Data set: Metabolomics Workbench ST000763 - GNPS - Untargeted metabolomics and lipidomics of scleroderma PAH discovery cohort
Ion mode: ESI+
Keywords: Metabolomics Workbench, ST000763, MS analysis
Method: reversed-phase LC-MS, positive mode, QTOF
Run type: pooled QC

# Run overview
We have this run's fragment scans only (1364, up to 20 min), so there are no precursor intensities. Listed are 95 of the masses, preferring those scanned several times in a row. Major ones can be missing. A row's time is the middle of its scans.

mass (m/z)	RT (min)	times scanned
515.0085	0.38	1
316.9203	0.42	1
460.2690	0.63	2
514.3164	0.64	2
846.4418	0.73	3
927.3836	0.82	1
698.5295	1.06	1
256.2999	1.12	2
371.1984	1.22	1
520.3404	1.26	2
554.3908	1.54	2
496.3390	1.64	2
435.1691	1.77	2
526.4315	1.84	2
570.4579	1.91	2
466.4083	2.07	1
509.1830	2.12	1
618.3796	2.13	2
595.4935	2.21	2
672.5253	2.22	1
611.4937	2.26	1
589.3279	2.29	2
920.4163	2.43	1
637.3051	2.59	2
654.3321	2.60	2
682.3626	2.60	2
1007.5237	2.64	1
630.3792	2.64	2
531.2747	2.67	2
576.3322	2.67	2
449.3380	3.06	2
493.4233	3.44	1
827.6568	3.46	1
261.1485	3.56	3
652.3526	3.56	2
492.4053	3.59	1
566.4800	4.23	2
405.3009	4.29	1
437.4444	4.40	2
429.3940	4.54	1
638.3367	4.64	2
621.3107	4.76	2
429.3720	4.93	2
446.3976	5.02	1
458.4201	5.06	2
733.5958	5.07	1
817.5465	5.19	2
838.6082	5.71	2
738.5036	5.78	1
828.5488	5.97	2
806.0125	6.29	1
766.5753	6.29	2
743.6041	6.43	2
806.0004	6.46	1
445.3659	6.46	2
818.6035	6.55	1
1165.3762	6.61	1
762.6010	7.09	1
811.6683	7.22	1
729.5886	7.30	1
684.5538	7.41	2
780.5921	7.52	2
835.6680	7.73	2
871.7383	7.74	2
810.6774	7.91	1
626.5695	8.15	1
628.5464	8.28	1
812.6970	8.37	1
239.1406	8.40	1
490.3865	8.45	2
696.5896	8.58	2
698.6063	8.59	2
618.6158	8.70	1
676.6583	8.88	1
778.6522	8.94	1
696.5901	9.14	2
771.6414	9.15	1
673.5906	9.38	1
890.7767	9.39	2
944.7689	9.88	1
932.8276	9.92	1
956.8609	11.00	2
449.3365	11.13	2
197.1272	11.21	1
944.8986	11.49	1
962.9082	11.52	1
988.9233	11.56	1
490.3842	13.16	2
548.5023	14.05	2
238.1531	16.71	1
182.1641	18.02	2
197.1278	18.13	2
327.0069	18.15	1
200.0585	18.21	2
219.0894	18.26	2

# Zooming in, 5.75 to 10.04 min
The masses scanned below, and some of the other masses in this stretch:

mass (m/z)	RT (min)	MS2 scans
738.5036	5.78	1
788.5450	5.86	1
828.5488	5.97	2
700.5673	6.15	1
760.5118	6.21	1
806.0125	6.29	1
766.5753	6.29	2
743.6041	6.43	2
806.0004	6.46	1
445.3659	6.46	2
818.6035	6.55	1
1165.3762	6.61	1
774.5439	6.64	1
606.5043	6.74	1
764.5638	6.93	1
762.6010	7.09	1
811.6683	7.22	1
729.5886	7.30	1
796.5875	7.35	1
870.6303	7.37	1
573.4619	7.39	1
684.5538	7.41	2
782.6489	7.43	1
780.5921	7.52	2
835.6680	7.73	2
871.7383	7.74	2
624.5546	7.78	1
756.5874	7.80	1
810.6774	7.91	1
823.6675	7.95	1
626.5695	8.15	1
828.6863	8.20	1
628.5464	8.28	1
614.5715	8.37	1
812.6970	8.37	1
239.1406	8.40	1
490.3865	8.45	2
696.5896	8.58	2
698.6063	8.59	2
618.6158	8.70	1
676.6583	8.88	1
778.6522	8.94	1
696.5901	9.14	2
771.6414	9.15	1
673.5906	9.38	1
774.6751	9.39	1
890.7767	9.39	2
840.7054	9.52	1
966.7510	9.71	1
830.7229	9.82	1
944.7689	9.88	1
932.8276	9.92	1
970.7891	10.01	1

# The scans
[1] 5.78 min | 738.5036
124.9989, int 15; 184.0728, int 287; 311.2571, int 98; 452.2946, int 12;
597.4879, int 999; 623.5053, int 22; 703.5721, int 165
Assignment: Ion formula C41H73NO8P+; adduct and structure open.
Peaks:
184.0728: C5H15NO4P+
311.2571: C19H35O3+
597.4879: C39H65O4+

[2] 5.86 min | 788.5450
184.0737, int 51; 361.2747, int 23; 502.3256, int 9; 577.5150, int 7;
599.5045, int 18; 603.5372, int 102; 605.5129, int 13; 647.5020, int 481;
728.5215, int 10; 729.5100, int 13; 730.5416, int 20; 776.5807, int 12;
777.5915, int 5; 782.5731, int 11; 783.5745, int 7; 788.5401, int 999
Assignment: Ion C42H79NO10P+, likely [M+H]+ of C42H78NO10P; structure open. Class: Glycerophospholipids.
Peaks:
184.0737: C5H15NO4P+
361.2747: C23H37O3+
603.5372: C39H71O4+
647.5020: C36H72O7P+
730.5416: C40H77NO8P+ (loss of C2H2O2)
788.5401: C42H79NO10P+ precursor

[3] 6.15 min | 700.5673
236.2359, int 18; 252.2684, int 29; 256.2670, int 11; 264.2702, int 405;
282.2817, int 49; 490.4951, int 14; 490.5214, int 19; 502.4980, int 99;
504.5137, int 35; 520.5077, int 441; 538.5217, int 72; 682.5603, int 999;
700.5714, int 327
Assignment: C40H77NO8, [M+H]+: HexCer 18:1;O2/16:0 or an isomer (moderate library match). Double-bond positions are not determined. Belongs to hexosylceramide.
Peaks:
252.2684: C17H34N+
264.2702: C18H34N+
502.4980: C34H64NO+
520.5077: C34H66NO2+
682.5603: C40H76NO7+ (loss of H2O)
700.5714: C40H78NO8+ precursor

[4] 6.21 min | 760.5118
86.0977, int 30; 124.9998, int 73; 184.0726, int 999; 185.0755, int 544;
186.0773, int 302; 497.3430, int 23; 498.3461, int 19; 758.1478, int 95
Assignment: Lipid PS 34:2 (C40H74NO10P, [M+H]+); chains and positions are not fixed.
Peaks:
124.9998: C2H6O4P+
184.0726: C5H15NO4P+

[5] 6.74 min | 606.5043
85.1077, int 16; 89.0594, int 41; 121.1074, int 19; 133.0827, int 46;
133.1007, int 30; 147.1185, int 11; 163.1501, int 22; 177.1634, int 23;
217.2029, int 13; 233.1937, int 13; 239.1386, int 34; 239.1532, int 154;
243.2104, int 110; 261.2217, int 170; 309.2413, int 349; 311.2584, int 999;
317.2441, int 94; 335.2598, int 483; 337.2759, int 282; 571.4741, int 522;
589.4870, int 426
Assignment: Ion C37H68NO5+, likely [M+NH4]+ of C37H64O5; structure open.
Peaks:
239.1532: C13H21NO3+•
243.2104: C18H27+
261.2217: C18H29O+
309.2413: C19H33O3+
311.2584: C19H35O3+
335.2598: C21H35O3+
337.2759: C21H37O3+
571.4741: C37H63O4+ (loss of H2O + NH3)
589.4870: C37H65O5+ (loss of NH3)

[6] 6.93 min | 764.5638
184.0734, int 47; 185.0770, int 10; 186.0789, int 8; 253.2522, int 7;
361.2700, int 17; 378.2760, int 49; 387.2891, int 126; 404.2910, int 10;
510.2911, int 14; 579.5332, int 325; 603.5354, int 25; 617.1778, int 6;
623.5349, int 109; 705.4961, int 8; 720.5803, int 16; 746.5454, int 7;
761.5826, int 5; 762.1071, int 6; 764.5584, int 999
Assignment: Ion C44H79NO7P+, likely [M+H]+ of C44H78NO7P; structure open. Class: Glycerophospholipids.
Peaks:
184.0734: C5H15NO4P+
378.2760: C19H41NO4P+
387.2891: C25H39O3+
579.5332: C37H71O4+
603.5354: C39H71O4+
764.5584: C44H79NO7P+ precursor

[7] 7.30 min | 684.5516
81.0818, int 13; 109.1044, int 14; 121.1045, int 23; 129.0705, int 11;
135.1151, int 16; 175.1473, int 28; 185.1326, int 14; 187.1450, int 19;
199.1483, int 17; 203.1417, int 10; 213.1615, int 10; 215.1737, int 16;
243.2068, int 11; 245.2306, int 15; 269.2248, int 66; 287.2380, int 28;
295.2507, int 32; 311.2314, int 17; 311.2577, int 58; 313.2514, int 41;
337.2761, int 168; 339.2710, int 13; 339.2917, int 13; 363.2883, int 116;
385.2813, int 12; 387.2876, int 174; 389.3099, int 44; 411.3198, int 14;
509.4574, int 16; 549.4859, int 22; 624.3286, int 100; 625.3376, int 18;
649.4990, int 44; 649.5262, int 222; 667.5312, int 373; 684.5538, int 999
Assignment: Ion formula probably C43H74NO5+.
Peaks:
199.1483: C15H19+
287.2380: C20H31O+
311.2577: C19H35O3+
313.2514: C22H33O+
337.2761: C21H37O3+
363.2883: C23H39O3+
387.2876: C25H39O3+
509.4574: C32H61O4+
549.4859: C35H65O4+
667.5312: C43H71O5+ (loss of NH3)
684.5538: C43H74NO5+ precursor

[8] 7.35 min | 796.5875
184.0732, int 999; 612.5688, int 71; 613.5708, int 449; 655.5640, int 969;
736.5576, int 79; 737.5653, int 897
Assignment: Ion formula probably C45H83NO8P+.
Peaks:
184.0732: C5H15NO4P+
613.5708: C38H78O3P+
655.5640: C43H75O4+

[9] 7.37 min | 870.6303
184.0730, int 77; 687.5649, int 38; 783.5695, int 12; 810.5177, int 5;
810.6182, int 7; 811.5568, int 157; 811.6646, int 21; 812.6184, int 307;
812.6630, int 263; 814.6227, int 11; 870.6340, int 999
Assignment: Ion formula probably C50H90NNaO7P+. A better scan would help confirm this.

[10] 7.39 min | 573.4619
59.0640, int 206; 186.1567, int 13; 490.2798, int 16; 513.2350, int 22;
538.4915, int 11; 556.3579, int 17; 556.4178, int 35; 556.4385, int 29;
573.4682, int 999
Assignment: Ion formula probably C35H66KO3+. Another ion of the same compound would help confirm this.

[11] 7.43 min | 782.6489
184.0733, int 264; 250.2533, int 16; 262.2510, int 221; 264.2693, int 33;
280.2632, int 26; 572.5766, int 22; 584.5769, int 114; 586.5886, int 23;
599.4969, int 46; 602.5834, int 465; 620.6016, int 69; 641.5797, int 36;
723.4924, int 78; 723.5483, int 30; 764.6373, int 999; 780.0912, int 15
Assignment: Ion C46H88NO8+, likely [M+H]+ of C46H87NO8; structure open. Class: Sphingolipids.
Peaks:
584.5769: C40H74NO+
620.6016: C40H78NO3+
764.6373: C46H86NO7+ (loss of H2O)

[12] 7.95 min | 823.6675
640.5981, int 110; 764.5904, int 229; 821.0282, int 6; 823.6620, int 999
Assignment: Lipid SM 41:1;O2 (C46H93N2O6P, [M+Na]+); chains and positions are not fixed.
Peaks:
764.5904: C43H84NNaO6P+ (loss of C3H9N)
823.6620: C46H93N2NaO6P+ precursor

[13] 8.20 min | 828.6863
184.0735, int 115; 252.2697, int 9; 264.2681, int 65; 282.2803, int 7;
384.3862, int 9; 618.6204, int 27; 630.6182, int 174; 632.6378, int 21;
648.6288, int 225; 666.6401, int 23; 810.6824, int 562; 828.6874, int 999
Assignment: HexCer 42:1;O3, C48H93NO9, [M+H]+ (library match). Sum composition; the individual chains are not resolved. Belongs to hexosylceramide.
Peaks:
252.2697: C17H34N+
264.2681: C18H34N+
282.2803: C18H36NO+
618.6204: C41H80NO2+
630.6182: C42H80NO2+
648.6288: C42H82NO3+
810.6824: C48H92NO8+ (loss of H2O)
828.6874: C48H94NO9+ precursor

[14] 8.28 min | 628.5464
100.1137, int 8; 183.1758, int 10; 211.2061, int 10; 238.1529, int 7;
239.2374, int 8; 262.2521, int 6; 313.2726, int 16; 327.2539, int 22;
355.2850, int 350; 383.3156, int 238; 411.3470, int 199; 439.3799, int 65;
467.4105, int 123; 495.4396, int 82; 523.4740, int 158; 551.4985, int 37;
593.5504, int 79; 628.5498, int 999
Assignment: Ion formula probably C37H74NO6+.
Peaks:
313.2726: C19H37O3+
327.2539: C19H35O4+
355.2850: C21H39O4+
383.3156: C23H43O4+
411.3470: C25H47O4+
439.3799: C27H51O4+
467.4105: C29H55O4+
495.4396: C31H59O4+
523.4740: C33H63O4+
628.5498: C37H74NO6+ precursor

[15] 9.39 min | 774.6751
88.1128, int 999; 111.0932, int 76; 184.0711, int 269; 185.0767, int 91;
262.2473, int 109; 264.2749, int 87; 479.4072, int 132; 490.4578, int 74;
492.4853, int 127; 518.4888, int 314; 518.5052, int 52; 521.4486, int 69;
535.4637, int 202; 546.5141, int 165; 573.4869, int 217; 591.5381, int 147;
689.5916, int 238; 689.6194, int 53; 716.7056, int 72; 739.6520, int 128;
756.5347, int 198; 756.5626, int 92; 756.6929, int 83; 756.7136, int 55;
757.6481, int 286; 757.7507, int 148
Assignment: Neutral losses: NH3 to 757.6481. Fragments with one fitting formula: 88.1128 C5H14N+.

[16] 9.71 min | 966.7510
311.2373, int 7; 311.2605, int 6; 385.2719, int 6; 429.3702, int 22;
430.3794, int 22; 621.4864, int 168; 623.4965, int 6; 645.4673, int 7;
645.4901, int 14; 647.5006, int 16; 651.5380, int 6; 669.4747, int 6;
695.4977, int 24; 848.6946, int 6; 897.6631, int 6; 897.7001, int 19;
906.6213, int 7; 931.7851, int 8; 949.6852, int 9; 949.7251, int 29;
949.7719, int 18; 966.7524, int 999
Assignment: Ion C63H100NO6+, likely [M+NH4]+ of C63H96O6; structure open.
Peaks:
311.2373: C22H31O+
430.3794: C29H50O2+•
621.4864: C41H65O4+
645.4901: C43H65O4+
647.5006: C43H67O4+
897.7001: C59H93O6+ (loss of C4H7N)
949.7251: C63H97O6+ (loss of NH3)
966.7524: C63H100NO6+ precursor

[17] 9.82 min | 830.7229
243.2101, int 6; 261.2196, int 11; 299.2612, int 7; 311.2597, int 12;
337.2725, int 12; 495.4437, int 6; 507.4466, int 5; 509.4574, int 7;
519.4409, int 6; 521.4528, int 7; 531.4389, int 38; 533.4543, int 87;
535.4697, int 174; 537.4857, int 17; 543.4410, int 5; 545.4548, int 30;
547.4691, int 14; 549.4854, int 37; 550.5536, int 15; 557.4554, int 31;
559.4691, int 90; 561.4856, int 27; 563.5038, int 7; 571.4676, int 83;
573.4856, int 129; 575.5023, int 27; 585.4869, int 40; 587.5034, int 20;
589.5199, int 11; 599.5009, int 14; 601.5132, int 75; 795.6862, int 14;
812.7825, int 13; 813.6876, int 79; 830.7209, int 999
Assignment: Ion formula C52H96NO6+; adduct and structure open.
Peaks:
311.2597: C19H35O3+
337.2725: C21H37O3+
509.4574: C32H61O4+
531.4389: C34H59O4+
533.4543: C34H61O4+
535.4697: C34H63O4+
537.4857: C34H65O4+
545.4548: C35H61O4+
549.4854: C35H65O4+
550.5536: C36H72NO2+
557.4554: C36H61O4+
561.4856: C36H65O4+
573.4856: C37H65O4+
575.5023: C37H67O4+
585.4869: C38H65O4+
587.5034: C38H67O4+
589.5199: C38H69O4+
599.5009: C39H67O4+
795.6862: C52H91O5+ (loss of H2O + NH3)
830.7209: C52H96NO6+ precursor

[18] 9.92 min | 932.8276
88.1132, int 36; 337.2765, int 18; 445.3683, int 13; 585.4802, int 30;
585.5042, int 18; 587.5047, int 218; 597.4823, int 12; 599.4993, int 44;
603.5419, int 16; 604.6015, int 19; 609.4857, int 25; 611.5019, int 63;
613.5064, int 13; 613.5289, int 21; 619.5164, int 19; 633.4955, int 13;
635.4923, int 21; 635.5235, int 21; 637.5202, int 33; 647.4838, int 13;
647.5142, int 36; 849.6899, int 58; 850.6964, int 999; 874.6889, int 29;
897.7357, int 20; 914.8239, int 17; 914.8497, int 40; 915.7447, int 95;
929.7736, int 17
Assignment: Ion formula probably C58H110NO7+. Another ion of the same compound would help confirm this.

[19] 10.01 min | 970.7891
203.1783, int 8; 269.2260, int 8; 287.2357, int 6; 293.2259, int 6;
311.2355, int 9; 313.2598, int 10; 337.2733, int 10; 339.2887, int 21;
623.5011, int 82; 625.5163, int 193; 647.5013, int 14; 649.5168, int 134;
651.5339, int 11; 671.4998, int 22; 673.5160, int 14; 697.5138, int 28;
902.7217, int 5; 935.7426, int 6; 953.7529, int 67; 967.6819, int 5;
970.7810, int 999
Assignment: Ion formula C63H104NO6+; adduct and structure open. Class: Glycerolipids.
Peaks:
269.2260: C20H29+
311.2355: C22H31O+
337.2733: C21H37O3+
339.2887: C21H39O3+
623.5011: C41H67O4+
625.5163: C41H69O4+
647.5013: C43H67O4+
649.5168: C43H69O4+
651.5339: C43H71O4+
673.5160: C45H69O4+
970.7810: C63H104NO6+ precursor

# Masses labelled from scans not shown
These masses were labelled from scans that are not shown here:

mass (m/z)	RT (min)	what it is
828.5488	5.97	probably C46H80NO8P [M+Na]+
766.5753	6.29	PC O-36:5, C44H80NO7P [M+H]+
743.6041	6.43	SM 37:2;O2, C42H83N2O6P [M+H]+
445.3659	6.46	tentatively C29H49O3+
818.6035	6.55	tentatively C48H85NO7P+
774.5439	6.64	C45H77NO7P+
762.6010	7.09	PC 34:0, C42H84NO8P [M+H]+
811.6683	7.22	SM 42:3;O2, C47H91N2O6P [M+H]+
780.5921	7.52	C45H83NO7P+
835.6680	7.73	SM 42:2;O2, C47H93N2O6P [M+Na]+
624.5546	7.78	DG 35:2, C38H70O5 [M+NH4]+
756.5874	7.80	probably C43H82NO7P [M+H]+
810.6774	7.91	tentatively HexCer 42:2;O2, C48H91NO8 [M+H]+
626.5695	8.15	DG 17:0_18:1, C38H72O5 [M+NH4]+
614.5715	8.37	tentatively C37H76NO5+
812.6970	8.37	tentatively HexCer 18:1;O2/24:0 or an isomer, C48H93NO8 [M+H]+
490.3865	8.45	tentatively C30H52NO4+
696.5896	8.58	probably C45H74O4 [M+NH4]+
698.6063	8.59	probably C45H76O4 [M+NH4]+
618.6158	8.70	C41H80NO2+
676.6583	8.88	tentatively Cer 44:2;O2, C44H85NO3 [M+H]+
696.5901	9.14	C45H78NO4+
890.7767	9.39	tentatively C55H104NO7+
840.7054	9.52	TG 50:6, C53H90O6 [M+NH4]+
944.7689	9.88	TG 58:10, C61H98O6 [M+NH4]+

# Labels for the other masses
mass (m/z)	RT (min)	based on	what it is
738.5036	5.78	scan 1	C41H73NO8P+
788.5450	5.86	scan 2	probably C42H78NO10P [M+H]+
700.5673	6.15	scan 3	tentatively HexCer 18:1;O2/16:0 or an isomer, C40H77NO8 [M+H]+
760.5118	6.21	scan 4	PS 34:2, C40H74NO10P [M+H]+
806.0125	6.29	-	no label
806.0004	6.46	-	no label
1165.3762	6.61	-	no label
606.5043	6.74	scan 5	probably C37H64O5 [M+NH4]+
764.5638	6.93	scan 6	probably C44H78NO7P [M+H]+
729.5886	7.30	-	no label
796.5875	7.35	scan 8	tentatively C45H83NO8P+
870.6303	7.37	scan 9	tentatively C50H90NNaO7P+
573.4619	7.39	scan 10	tentatively C35H66KO3+
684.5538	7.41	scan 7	tentatively C43H74NO5+
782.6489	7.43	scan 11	probably C46H87NO8 [M+H]+
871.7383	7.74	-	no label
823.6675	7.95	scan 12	SM 41:1;O2, C46H93N2O6P [M+Na]+
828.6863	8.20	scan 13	putatively HexCer 42:1;O3, C48H93NO9 [M+H]+
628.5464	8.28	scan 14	tentatively C37H74NO6+
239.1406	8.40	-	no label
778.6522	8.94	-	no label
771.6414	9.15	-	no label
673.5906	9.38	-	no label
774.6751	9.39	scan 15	no label
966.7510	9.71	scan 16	probably C63H96O6 [M+NH4]+
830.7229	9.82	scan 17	C52H96NO6+
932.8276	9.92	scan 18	tentatively C58H110NO7+
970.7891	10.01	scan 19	C63H104NO6+